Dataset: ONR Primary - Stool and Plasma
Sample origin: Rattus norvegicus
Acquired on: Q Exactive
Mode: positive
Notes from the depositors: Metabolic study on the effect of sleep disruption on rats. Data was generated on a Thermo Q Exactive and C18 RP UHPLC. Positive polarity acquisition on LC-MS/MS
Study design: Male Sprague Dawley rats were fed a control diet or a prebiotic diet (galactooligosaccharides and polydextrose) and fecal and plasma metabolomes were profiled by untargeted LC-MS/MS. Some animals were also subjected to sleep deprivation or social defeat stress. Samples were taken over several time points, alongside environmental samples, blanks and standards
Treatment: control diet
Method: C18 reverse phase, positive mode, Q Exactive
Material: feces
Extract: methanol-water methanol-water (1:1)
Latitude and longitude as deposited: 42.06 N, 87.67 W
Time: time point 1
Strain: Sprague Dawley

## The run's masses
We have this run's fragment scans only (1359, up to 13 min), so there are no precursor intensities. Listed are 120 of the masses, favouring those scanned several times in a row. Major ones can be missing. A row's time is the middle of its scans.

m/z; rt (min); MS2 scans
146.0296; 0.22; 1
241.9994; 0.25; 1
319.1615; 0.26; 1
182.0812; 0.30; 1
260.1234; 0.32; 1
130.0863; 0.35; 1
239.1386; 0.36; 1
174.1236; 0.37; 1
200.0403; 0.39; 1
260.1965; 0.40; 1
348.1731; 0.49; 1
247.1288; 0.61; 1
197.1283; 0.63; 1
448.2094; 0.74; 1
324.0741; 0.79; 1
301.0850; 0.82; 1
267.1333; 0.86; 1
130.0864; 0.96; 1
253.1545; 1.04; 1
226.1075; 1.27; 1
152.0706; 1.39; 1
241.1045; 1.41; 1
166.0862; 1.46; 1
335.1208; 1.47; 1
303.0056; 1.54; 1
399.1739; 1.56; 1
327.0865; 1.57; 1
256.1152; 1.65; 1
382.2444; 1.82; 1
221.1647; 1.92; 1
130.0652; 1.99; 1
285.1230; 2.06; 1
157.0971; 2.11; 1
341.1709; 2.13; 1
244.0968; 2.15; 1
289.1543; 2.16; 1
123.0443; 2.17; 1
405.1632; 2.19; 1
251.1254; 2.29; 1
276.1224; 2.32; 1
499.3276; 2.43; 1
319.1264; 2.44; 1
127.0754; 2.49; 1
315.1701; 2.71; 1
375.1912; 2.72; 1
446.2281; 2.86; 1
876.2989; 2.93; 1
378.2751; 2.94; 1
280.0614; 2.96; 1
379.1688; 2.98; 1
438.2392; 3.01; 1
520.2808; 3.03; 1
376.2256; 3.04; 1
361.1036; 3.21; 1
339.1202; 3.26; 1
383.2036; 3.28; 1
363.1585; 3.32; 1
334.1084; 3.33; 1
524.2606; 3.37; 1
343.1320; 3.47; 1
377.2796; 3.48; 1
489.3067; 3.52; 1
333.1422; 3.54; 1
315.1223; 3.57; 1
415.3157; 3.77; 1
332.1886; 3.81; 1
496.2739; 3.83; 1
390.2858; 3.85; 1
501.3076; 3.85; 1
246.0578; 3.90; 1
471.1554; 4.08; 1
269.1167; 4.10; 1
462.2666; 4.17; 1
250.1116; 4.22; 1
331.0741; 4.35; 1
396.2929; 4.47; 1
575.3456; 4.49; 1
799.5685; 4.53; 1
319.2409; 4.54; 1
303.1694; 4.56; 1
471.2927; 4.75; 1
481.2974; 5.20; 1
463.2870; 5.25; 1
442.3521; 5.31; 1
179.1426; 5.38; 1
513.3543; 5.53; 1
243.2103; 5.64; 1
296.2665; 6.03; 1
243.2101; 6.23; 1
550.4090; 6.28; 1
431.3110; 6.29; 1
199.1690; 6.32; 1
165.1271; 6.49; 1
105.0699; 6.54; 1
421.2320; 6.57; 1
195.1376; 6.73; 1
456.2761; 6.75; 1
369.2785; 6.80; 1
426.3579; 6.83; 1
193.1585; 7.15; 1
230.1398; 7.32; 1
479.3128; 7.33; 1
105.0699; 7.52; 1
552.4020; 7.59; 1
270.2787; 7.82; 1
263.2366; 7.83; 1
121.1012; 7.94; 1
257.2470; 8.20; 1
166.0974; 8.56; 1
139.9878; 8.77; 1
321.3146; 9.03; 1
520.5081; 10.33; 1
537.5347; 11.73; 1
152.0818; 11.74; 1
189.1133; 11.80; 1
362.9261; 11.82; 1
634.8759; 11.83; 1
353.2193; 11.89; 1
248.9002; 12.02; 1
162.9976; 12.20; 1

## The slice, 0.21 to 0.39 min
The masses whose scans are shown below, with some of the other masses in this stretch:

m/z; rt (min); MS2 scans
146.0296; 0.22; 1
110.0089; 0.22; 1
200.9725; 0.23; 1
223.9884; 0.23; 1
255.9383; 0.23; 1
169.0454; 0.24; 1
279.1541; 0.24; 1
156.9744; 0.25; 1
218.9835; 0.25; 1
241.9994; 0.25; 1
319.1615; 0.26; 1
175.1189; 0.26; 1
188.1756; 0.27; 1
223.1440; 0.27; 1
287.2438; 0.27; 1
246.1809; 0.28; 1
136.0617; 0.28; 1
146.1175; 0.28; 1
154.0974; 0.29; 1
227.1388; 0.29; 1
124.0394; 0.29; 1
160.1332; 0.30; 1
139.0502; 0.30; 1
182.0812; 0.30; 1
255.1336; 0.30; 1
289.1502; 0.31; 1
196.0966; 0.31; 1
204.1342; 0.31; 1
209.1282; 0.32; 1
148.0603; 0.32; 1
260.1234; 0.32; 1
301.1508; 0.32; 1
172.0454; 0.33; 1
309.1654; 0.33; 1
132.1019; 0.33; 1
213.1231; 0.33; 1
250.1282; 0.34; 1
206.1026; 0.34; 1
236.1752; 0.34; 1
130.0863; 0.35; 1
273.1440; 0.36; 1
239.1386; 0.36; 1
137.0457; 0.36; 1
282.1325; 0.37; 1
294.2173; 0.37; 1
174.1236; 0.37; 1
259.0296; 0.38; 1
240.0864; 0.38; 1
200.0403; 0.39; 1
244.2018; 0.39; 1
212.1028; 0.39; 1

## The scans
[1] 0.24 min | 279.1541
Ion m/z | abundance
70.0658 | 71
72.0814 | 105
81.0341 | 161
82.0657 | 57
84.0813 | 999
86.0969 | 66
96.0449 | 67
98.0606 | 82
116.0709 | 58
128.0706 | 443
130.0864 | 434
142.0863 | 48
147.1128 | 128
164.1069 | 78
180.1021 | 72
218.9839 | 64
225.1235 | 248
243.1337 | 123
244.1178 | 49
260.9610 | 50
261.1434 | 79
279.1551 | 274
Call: C11H23N2O6+; most likely C11H22N2O6 as [M+H]+. No structure assigned. Likely class: Carboxylic acids and derivatives.
Structure candidates for C11H22N2O6 [M+H]+, most likely first: NC(CCCCNCC(=O)C(O)C(O)CO)C(=O)O 0.40; NC(CCCCNCC1(O)OCC(O)C1O)C(=O)O 0.23; none of these 0.37
Assigned peaks: 70.0658: C4H8N+; 72.0814: C4H10N+; 81.0341: C5H5O+; 82.0657: C5H8N+; 84.0813: C5H10N+; 86.0969: C5H12N+; 96.0449: C5H6NO+; 98.0606: C5H8NO+; 116.0709: C5H10NO2+; 128.0706: C6H10NO2+; 130.0864: C6H12NO2+; 142.0863: C7H12NO2+; 147.1128: C6H15N2O2+; 164.1069: C10H14NO+; 180.1021: C10H14NO2+; 225.1235: C11H17N2O3+ (3 H2O lost); 243.1337: C11H19N2O4+ (2 H2O lost); 244.1178: C11H18NO5+ (H2O + NH3 lost); 279.1551: precursor

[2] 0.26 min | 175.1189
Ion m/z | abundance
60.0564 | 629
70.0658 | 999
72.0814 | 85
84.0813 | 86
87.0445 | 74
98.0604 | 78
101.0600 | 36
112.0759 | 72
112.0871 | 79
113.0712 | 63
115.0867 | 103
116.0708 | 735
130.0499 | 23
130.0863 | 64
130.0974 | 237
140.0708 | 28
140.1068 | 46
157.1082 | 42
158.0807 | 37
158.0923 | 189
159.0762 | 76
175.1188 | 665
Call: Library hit: Arginine; C6H14N4O2; [M+H]+; N=C(N)NCCCC(N)C(=O)O. Belongs to Organic acids and derivatives / Carboxylic acids and derivatives.
Assigned peaks: 70.0658: C4H8N+; 72.0814: C4H10N+; 98.0604: C5H8NO+ (CH7N3O lost); 112.0871: C5H10N3+ (CH5NO2 lost); 113.0712: C5H9N2O+ (CH6N2O lost); 115.0867: C5H11N2O+ (CH4N2O lost); 116.0708: C5H10NO2+ (piece *CCCC(N)C(=O)O); 130.0974: C5H12N3O+ (CH3NO lost); 157.1082: C6H13N4O+ (H2O lost); 158.0923: C6H12N3O2+ (NH3 lost); 175.1188: precursor

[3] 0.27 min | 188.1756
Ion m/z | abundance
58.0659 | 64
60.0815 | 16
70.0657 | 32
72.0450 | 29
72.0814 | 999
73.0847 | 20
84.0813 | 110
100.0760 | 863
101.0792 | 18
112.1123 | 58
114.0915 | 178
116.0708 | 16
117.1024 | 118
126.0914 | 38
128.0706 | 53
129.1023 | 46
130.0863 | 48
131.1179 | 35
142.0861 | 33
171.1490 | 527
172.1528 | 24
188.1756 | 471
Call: [M+H]+ of N1-Acetylspermidine (C9H21N3O); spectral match. N(CCCNCCCCN)C(C)=O. Class: Carboximidic acids and derivatives.
Assigned peaks: 58.0659: C3H8N+; 70.0657: C4H8N+; 72.0450: C3H6NO+; 72.0814: C4H10N+ (piece *CCCCN); 84.0813: C5H10N+; 100.0760: C5H10NO+ (piece *CCCNC(C)=O); 112.1123: C7H14N+ (C2H8N2O lost); 114.0915: C6H12NO+ (C3H10N2 lost); 117.1024: C5H13N2O+ (piece *NCCCNC(C)=O); 129.1023: C6H13N2O+ (piece *CNCCCNC(C)=O); 131.1179: C6H15N2O+ (piece *CNCCCNC(C)=O); 171.1490: C9H19N2O+ (NH3 lost); 188.1756: precursor

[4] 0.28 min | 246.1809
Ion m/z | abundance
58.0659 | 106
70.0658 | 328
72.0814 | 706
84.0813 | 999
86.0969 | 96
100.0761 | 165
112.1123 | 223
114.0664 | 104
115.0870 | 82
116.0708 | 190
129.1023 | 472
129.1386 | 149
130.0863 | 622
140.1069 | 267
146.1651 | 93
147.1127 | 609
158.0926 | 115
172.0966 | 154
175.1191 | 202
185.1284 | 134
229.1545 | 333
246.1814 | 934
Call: C11H24N3O3+; most likely C11H23N3O3 as [M+H]+. No structure assigned.
Structure candidates for C11H23N3O3 [M+H]+, most likely first: Valyllysine, CC(C)C(N)C(=O)NC(CCCCN)C(=O)O 0.39; Lysylvaline, CC(C)C(NC(=O)C(N)CCCCN)C(=O)O 0.05; none of these 0.56
Assigned peaks: 58.0659: C3H8N+; 70.0658: C4H8N+; 72.0814: C4H10N+; 84.0813: C5H10N+; 86.0969: C5H12N+; 100.0761: C5H10NO+; 112.1123: C7H14N+; 114.0664: C4H8N3O+; 115.0870: C5H11N2O+; 116.0708: C5H10NO2+; 129.1023: C6H13N2O+; 129.1386: C7H17N2+; 130.0863: C6H12NO2+; 140.1069: C8H14NO+; 146.1651: C7H20N3+; 147.1127: C6H15N2O2+ (C5H9NO lost); 158.0926: C6H12N3O2+ (C5H12O lost); 172.0966: C8H14NO3+ (C3H10N2 lost); 185.1284: C9H17N2O2+ (C2H7NO lost); 229.1545: C11H21N2O3+ (NH3 lost); 246.1814: precursor

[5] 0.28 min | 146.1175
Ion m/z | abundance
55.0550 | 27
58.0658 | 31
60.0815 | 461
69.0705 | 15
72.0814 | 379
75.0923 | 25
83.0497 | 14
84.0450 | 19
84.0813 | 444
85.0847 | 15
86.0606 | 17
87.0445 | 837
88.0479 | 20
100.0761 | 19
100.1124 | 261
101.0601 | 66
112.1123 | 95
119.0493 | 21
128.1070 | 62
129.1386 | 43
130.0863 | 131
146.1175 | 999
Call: Ion formula C7H16NO2+; adduct and structure open.
Assigned peaks: 60.0815: C3H10N+ (C4H6O2 lost); 72.0814: C4H10N+ (C3H6O2 lost); 84.0813: C5H10N+ (C2H6O2 lost); 87.0445: C4H7O2+ (C3H9N lost); 100.1124: C6H14N+ (CH2O2 lost); 101.0601: C5H9O2+ (C2H7N lost); 128.1070: C7H14NO+ (H2O lost); 130.0863: C6H12NO2+ (CH4 lost); 146.1175: precursor

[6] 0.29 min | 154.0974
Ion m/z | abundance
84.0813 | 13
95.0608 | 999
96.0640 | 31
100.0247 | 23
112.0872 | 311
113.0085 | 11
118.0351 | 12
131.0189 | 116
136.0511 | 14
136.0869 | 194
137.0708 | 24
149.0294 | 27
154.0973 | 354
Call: N-Acetylhistamine, C7H11N3O, [M+H]+, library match (level 2). SMILES CC(=O)NCCc1c[nH]cn1.
Assigned peaks: 95.0608: C5H7N2+ (piece *CCc1c[nH]cn1); 112.0872: C5H10N3+ (C2H2O lost); 136.0869: C7H10N3+ (H2O lost); 137.0708: C7H9N2O+ (NH3 lost); 154.0973: precursor

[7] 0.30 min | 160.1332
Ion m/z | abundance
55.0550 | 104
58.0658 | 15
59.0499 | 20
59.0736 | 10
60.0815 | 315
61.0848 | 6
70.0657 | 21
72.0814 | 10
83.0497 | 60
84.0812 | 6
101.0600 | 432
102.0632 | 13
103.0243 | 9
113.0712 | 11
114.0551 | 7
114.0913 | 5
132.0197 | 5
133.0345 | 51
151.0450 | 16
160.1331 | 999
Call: Ion formula C8H18NO2+; adduct and structure open.
Assigned peaks: 55.0550: C4H7+; 59.0499: C3H7O+; 60.0815: C3H10N+; 70.0657: C4H8N+ (C4H10O2 lost); 83.0497: C5H7O+; 101.0600: C5H9O2+ (C3H9N lost); 160.1331: precursor

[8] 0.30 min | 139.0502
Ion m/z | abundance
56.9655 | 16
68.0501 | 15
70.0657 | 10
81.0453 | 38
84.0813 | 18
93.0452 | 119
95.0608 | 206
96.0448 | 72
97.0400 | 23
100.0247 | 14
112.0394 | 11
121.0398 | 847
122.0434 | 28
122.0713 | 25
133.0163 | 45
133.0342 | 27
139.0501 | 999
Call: [M+H]+ of Urocanic acid (C6H6N2O2); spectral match. O=C(O)C=Cc1c[nH]cn1. Class: Organoheterocyclic compounds / Azoles.
Assigned peaks: 68.0501: C4H6N+ (C2HNO2 lost); 93.0452: C5H5N2+ (CH2O2 lost); 95.0608: C5H7N2+ (CO2 lost); 97.0400: C4H5N2O+ (C2H2O lost); 121.0398: C6H5N2O+ (H2O lost); 139.0501: precursor

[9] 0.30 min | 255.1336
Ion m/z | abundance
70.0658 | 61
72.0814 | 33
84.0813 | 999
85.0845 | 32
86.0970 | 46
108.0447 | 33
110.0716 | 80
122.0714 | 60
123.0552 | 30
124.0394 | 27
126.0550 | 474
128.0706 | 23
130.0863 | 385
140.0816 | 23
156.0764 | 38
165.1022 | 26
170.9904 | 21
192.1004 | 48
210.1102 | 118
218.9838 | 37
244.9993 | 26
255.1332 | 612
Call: C12H19N2O4+; most likely C12H18N2O4 as [M+H]+. No structure assigned. Likely class: Carboxylic acids and derivatives.
Structure candidates for C12H18N2O4 [M+H]+, most likely first: Pyridosine, Cc1cc(=O)c(O)cn1CCCCC(N)C(=O)O 0.08; Furosine, NC(CCCCNCC(=O)c1ccco1)C(=O)O 0.06; none of these 0.86
Assigned peaks: 70.0658: C4H8N+; 84.0813: C5H10N+; 86.0970: C5H12N+; 126.0550: C6H8NO2+; 130.0863: C6H12NO2+; 255.1332: precursor

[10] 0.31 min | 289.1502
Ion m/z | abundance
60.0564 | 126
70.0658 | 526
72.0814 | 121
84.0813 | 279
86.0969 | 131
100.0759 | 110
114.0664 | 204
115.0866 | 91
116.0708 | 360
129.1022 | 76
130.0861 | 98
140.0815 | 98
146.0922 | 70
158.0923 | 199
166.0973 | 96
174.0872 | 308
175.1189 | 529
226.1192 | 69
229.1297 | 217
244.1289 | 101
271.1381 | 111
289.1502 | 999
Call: Best ion formula, uncertain: C11H21N4O5+. Another ion of the same compound would help confirm this.
Assigned peaks: 70.0658: C4H8N+; 72.0814: C4H10N+; 84.0813: C5H10N+; 86.0969: C5H12N+; 100.0759: C5H10NO+; 114.0664: C4H8N3O+; 115.0866: C5H11N2O+; 116.0708: C5H10NO2+; 129.1022: C6H13N2O+; 130.0861: C6H12NO2+; 140.0815: C6H10N3O+; 146.0922: C5H12N3O2+; 158.0923: C6H12N3O2+; 166.0973: C8H12N3O+; 174.0872: C6H12N3O3+; 175.1189: C6H15N4O2+; 226.1192: C10H16N3O3+ (CH5NO2 lost); 229.1297: C9H17N4O3+ (C2H4O2 lost); 244.1289: C10H18N3O4+ (CH3NO lost); 289.1502: precursor

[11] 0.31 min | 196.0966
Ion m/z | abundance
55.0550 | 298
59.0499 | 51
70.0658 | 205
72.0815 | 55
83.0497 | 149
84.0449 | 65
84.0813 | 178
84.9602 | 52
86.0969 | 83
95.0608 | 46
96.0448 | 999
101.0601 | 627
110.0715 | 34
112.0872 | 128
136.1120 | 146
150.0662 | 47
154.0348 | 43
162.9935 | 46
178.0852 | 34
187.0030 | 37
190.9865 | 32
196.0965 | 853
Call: Ion formula C10H14NO3+; adduct and structure open.
Assigned peaks: 55.0550: C4H7+; 59.0499: C3H7O+; 70.0658: C4H8N+; 72.0815: C4H10N+; 83.0497: C5H7O+; 84.0449: C4H6NO+; 84.0813: C5H10N+; 96.0448: C5H6NO+; 101.0601: C5H9O2+ (C5H5NO lost); 196.0965: precursor

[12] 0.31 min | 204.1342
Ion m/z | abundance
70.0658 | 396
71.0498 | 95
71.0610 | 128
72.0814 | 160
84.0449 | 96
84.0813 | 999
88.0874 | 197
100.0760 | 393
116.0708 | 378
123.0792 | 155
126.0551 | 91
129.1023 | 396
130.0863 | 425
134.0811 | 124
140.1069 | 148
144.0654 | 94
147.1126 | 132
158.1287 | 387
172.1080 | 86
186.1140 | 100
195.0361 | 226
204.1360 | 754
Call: Ion formula C8H18N3O3+; adduct and structure open.
Assigned peaks: 70.0658: C4H8N+; 71.0498: C4H7O+; 71.0610: C3H7N2+; 72.0814: C4H10N+; 84.0449: C4H6NO+; 84.0813: C5H10N+; 88.0874: C3H10N3+; 100.0760: C5H10NO+; 116.0708: C5H10NO2+ (C3H8N2O lost); 123.0792: C6H9N3+•; 126.0551: C6H8NO2+; 129.1023: C6H13N2O+ (C2H5NO2 lost); 130.0863: C6H12NO2+ (C2H6N2O lost); 134.0811: C5H12NO3+ (C3H6N2 lost); 144.0654: C6H10NO3+ (C2H8N2 lost); 147.1126: C6H15N2O2+ (C2H3NO lost); 158.1287: C7H16N3O+ (CH2O2 lost); 172.1080: C7H14N3O2+ (CH4O lost); 204.1360: precursor

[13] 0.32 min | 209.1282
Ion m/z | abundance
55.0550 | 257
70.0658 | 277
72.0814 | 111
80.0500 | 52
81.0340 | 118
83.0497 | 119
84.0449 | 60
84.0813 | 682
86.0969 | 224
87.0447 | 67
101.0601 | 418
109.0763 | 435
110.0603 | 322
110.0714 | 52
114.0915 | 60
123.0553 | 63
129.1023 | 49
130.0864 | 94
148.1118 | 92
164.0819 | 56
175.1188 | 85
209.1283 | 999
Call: Ion formula C11H17N2O2+; adduct and structure open.
Assigned peaks: 55.0550: C4H7+; 70.0658: C4H8N+; 72.0814: C4H10N+; 80.0500: C5H6N+; 81.0340: C5H5O+; 83.0497: C5H7O+; 84.0449: C4H6NO+; 84.0813: C5H10N+; 86.0969: C5H12N+; 87.0447: C4H7O2+; 101.0601: C5H9O2+; 109.0763: C6H9N2+; 110.0603: C6H8NO+ (C5H9NO lost); 114.0915: C6H12NO+ (C5H5NO lost); 123.0553: C6H7N2O+ (C5H10O lost); 129.1023: C6H13N2O+ (C5H4O lost); 130.0864: C6H12NO2+ (C5H5N lost); 148.1118: C10H14N+ (CH3NO2 lost); 209.1283: precursor

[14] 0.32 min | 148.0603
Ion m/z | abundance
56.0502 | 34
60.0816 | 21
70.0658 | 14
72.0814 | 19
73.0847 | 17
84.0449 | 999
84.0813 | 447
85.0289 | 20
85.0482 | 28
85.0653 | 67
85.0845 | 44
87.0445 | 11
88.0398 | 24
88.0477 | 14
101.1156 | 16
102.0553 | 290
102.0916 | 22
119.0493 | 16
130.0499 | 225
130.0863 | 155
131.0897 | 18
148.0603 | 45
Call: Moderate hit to glutamic acid, NC(CCC(=O)O)C(=O)O; C5H9NO4 as [M+H]+. The formula is firmer than the structure. Compound class: Carboxylic acids and derivatives.
Assigned peaks: 56.0502: C3H6N+ (C2H4O4 lost); 84.0449: C4H6NO+ (CH2O2 + H2O lost); 85.0289: C4H5O2+ (CH5NO2 lost); 102.0553: C4H8NO2+ (CH2O2 lost); 130.0499: C5H8NO3+ (H2O lost); 148.0603: precursor

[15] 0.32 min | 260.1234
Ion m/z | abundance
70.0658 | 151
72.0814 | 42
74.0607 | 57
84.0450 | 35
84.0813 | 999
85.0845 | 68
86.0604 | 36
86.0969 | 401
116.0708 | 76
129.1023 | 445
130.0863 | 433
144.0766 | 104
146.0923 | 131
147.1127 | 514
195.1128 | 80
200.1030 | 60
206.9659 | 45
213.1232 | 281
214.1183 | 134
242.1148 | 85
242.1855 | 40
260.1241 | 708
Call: C10H18N3O5+; most likely C10H17N3O5 as [M+H]+. No structure assigned. Likely class: Carboxylic acids and derivatives.
Assigned peaks: 70.0658: C4H8N+; 72.0814: C4H10N+; 74.0607: C3H8NO+; 84.0813: C5H10N+; 86.0969: C5H12N+; 116.0708: C5H10NO2+; 129.1023: C6H13N2O+; 130.0863: C6H12NO2+; 144.0766: C5H10N3O2+; 146.0923: C5H12N3O2+; 147.1127: C6H15N2O2+; 200.1030: C8H14N3O3+ (C2H4O2 lost); 214.1183: C9H16N3O3+ (CH2O2 lost); 242.1148: C10H16N3O4+ (H2O lost); 260.1241: precursor

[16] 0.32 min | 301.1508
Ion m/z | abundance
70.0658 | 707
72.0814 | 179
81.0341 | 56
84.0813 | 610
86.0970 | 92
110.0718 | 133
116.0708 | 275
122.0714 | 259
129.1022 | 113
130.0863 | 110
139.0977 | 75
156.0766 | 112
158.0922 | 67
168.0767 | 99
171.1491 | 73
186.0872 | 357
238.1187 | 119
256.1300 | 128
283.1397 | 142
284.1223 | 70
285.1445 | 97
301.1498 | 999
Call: Best ion formula, uncertain: C12H21N4O5+.
Assigned peaks: 70.0658: C4H8N+; 72.0814: C4H10N+; 81.0341: C5H5O+; 84.0813: C5H10N+; 86.0970: C5H12N+; 110.0718: C5H8N3+; 116.0708: C5H10NO2+; 122.0714: C6H8N3+; 129.1022: C6H13N2O+; 130.0863: C6H12NO2+; 139.0977: C6H11N4+; 156.0766: C6H10N3O2+; 158.0922: C6H12N3O2+; 168.0767: C7H10N3O2+; 171.1491: C9H19N2O+; 186.0872: C7H12N3O3+; 238.1187: C11H16N3O3+ (CH5NO2 lost); 256.1300: C11H18N3O4+ (CH3NO lost); 283.1397: C12H19N4O4+ (H2O lost); 301.1498: precursor

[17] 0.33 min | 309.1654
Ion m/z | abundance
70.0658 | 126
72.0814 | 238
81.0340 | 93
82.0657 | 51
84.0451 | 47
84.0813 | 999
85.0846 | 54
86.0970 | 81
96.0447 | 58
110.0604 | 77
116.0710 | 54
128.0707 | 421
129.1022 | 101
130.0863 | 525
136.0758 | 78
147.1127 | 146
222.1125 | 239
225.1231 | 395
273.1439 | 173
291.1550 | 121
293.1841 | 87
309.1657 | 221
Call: Level 3: C12H24N2O7 | [M+H]+ | fructosyl-lysine or isomer | N(CCCCC(N)C(=O)O)CC(=O)C(O)C(O)C(O)CO. (Carboxylic acids and derivatives).
Assigned peaks: 81.0340: C5H5O+; 82.0657: C5H8N+; 84.0813: C5H10N+; 86.0970: C5H12N+; 96.0447: C5H6NO+; 110.0604: C6H8NO+; 128.0707: C6H10NO2+; 130.0863: C6H12NO2+; 147.1127: C6H15N2O2+; 225.1231: C11H17N2O3+; 273.1439: C12H21N2O5+ (2 H2O lost); 291.1550: C12H23N2O6+ (H2O lost); 309.1657: precursor

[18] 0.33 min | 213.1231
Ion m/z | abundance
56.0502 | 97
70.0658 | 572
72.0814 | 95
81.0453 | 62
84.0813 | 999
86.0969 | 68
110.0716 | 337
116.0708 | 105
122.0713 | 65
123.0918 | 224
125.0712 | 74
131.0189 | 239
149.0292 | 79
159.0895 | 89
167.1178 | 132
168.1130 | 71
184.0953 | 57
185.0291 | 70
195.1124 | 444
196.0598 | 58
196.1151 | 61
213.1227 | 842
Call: Ion formula C10H17N2O3+; adduct and structure open. Likely class: Carboxylic acids and derivatives.
Assigned peaks: 56.0502: C3H6N+; 70.0658: C4H8N+; 72.0814: C4H10N+; 81.0453: C4H5N2+; 84.0813: C5H10N+; 86.0969: C5H12N+; 116.0708: C5H10NO2+ (C5H7NO lost); 123.0918: C7H11N2+ (C3H6O3 lost); 125.0712: C6H9N2O+ (C4H8O2 lost); 167.1178: C9H15N2O+ (CH2O2 lost); 195.1124: C10H15N2O2+ (H2O lost); 213.1227: precursor

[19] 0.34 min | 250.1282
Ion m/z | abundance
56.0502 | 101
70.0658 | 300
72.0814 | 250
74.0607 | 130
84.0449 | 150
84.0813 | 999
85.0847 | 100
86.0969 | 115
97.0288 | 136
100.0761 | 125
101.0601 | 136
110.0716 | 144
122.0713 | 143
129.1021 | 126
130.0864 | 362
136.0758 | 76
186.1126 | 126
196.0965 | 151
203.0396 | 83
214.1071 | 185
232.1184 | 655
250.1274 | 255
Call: C10H20NO6+; most likely C10H19NO6 as [M+H]+. No structure assigned.
Structure candidates for C10H19NO6 [M+H]+, most likely first: Conagenin, CC(O)C(C)C(O)C(=O)NC(C)(CO)C(=O)O 0.23; CC(C)C(NCC(=O)C(O)C(O)CO)C(=O)O 0.11; none of these 0.66
Assigned peaks: 56.0502: C3H6N+; 70.0658: C4H8N+; 72.0814: C4H10N+; 74.0607: C3H8NO+; 84.0449: C4H6NO+; 84.0813: C5H10N+; 86.0969: C5H12N+; 97.0288: C5H5O2+; 100.0761: C5H10NO+; 101.0601: C5H9O2+; 130.0864: C6H12NO2+; 136.0758: C8H10NO+; 186.1126: C9H16NO3+ (CH2O2 + H2O lost); 196.0965: C10H14NO3+ (3 H2O lost); 214.1071: C10H16NO4+ (2 H2O lost); 232.1184: C10H18NO5+ (H2O lost); 250.1274: precursor

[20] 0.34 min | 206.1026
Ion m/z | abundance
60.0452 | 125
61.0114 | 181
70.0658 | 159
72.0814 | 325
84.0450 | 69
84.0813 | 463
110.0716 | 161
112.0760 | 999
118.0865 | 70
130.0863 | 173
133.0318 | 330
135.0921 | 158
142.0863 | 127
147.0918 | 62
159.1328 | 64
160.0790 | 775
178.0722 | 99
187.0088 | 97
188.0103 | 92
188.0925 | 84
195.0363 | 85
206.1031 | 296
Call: Best ion formula, uncertain: C8H16NO5+.
Assigned peaks: 60.0452: C2H6NO+; 70.0658: C4H8N+; 72.0814: C4H10N+; 84.0450: C4H6NO+; 84.0813: C5H10N+; 112.0760: C6H10NO+ (C2H6O4 lost); 118.0865: C5H12NO2+ (C3H4O3 lost); 130.0863: C6H12NO2+ (C2H4O3 lost); 142.0863: C7H12NO2+ (CH2O2 + H2O lost); 178.0722: C6H12NO5+ (C2H4 lost); 188.0925: C8H14NO4+ (H2O lost); 206.1031: precursor

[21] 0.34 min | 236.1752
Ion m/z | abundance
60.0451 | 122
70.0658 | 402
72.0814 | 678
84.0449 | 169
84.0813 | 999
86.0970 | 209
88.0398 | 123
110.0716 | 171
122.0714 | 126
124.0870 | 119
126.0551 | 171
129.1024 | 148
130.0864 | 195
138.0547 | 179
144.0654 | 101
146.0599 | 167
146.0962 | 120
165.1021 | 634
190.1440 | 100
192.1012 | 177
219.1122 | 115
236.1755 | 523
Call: Formula candidates: C13H22N3O+, score 0.51. Top candidate: [M+H]+ of C13H21N3O. If C13H22N3O+: assigned product ions: 165.1021 C9H13N2O+, 146.0962 C10H12N+, 129.1024 C6H13N2O+, 124.0870 C6H10N3+, 122.0714 C6H8N3+, 110.0716 C5H8N3+, 86.0970 C5H12N+, 84.0813 C5H10N+, 84.0449 C4H6NO+, 72.0814 C4H10N+, 70.0658 C4H8N+, 60.0451 C2H6NO+. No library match.

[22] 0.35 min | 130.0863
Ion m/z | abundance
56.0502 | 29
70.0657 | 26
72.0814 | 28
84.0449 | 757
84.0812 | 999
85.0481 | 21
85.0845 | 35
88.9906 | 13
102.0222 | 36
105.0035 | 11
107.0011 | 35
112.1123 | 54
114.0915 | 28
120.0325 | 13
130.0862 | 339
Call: Ion formula C6H12NO2+; adduct and structure open.
Assigned peaks: 84.0449: C4H6NO+ (C2H6O lost); 84.0812: C5H10N+ (CH2O2 lost); 130.0862: precursor

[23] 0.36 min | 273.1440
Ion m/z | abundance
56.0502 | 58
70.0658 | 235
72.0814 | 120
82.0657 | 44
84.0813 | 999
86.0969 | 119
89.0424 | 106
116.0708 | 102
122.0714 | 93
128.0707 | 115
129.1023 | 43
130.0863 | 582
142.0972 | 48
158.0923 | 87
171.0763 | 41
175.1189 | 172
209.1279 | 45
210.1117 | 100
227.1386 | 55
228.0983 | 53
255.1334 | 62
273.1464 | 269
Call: Appears at about the same time as scan 17, and the two masses fit one molecule, C12H24N2O7, as [M+H]+ there and [M+H-2H2O]+ here. The ion is then C12H21N2O5+.
Assigned peaks: 56.0502: C3H6N+; 70.0658: C4H8N+; 72.0814: C4H10N+; 82.0657: C5H8N+; 84.0813: C5H10N+; 86.0969: C5H12N+; 116.0708: C5H10NO2+; 128.0707: C6H10NO2+; 129.1023: C6H13N2O+; 130.0863: C6H12NO2+; 171.0763: C7H11N2O3+; 209.1279: C11H17N2O2+ (CH2O2 + H2O lost); 227.1386: C11H19N2O3+ (CH2O2 lost); 255.1334: C12H19N2O4+ (H2O lost); 273.1464: precursor

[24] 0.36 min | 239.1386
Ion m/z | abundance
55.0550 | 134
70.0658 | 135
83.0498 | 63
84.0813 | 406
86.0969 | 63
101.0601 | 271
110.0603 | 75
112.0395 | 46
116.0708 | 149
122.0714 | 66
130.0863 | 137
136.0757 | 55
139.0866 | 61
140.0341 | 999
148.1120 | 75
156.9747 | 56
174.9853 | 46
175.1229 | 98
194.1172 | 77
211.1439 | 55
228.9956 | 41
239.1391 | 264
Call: Best ion formula, uncertain: C12H19N2O3+.
Assigned peaks: 55.0550: C4H7+; 70.0658: C4H8N+; 83.0498: C5H7O+; 84.0813: C5H10N+; 86.0969: C5H12N+; 101.0601: C5H9O2+; 110.0603: C6H8NO+; 112.0395: C5H6NO2+; 116.0708: C5H10NO2+; 130.0863: C6H12NO2+; 136.0757: C8H10NO+; 139.0866: C7H11N2O+; 140.0341: C6H6NO3+ (C6H13N lost); 148.1120: C10H14N+ (C2H5NO3 lost); 175.1229: C11H15N2+ (CH2O2 + H2O lost); 194.1172: C11H16NO2+ (CH3NO lost); 211.1439: C11H19N2O2+ (CO lost); 239.1391: precursor

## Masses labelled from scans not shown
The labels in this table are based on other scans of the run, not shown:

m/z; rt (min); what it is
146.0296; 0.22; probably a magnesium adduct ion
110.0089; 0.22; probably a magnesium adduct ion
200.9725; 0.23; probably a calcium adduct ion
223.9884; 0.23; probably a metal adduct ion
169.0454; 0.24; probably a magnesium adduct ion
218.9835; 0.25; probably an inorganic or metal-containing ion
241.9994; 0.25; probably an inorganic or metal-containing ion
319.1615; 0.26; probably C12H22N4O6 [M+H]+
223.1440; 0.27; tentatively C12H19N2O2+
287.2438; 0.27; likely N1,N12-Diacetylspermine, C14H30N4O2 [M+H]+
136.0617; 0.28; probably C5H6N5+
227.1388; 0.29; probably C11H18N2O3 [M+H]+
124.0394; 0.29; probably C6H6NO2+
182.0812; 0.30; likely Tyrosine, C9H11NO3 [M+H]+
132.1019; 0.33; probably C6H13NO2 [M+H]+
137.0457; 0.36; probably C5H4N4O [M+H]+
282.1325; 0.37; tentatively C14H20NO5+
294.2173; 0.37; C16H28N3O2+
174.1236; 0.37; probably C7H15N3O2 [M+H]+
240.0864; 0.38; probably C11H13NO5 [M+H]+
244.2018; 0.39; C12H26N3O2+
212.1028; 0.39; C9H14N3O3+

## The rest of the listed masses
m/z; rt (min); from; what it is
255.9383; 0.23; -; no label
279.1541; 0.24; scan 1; probably C11H22N2O6 [M+H]+
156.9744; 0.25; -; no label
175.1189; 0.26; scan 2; putatively Arginine, C6H14N4O2 [M+H]+
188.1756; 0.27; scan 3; putatively N1-Acetylspermidine, C9H21N3O [M+H]+
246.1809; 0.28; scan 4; probably C11H23N3O3 [M+H]+
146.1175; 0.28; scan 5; C7H16NO2+
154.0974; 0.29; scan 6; putatively N-Acetylhistamine, C7H11N3O [M+H]+
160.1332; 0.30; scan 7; C8H18NO2+
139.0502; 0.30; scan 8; putatively Urocanic acid, C6H6N2O2 [M+H]+
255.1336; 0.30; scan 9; probably C12H18N2O4 [M+H]+
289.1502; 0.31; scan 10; tentatively C11H21N4O5+
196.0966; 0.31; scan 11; C10H14NO3+
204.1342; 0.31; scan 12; C8H18N3O3+
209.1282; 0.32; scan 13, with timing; probably [M+H-H2O]+ of the molecule that gives 227.1388 (C11H18N2O3)
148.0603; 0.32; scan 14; tentatively glutamic acid or an isomer, C5H9NO4 [M+H]+
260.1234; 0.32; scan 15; probably C10H17N3O5 [M+H]+
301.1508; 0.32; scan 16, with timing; probably [M+H-H2O]+ of the molecule that gives 319.1615 (C12H22N4O6)
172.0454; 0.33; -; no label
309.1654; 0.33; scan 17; tentatively fructosyl-lysine or an isomer, C12H24N2O7 [M+H]+
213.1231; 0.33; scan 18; C10H17N2O3+
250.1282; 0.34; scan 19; probably C10H19NO6 [M+H]+
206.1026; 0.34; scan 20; tentatively C8H16NO5+
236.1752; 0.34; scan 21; no label
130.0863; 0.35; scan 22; C6H12NO2+
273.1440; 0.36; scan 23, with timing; probably [M+H-2H2O]+ of the molecule that gives 309.1654 (tentatively fructosyl-lysine or an isomer)
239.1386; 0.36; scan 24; tentatively C12H19N2O3+
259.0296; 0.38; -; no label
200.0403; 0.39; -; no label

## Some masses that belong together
- At 0.26 min, 2 masses probably come from one molecule, C12H22N4O6: 319.1615 [M+H]+ and 301.1508 [M+H-H2O]+.
- At 0.29 min, 2 masses probably come from one molecule, C11H18N2O3: 227.1388 [M+H]+ and 209.1282 [M+H-H2O]+.
- At 0.33 min, 2 masses probably come from one molecule, tentatively fructosyl-lysine or an isomer (C12H24N2O7): 309.1654 [M+H]+ and 273.1440 [M+H-2H2O]+.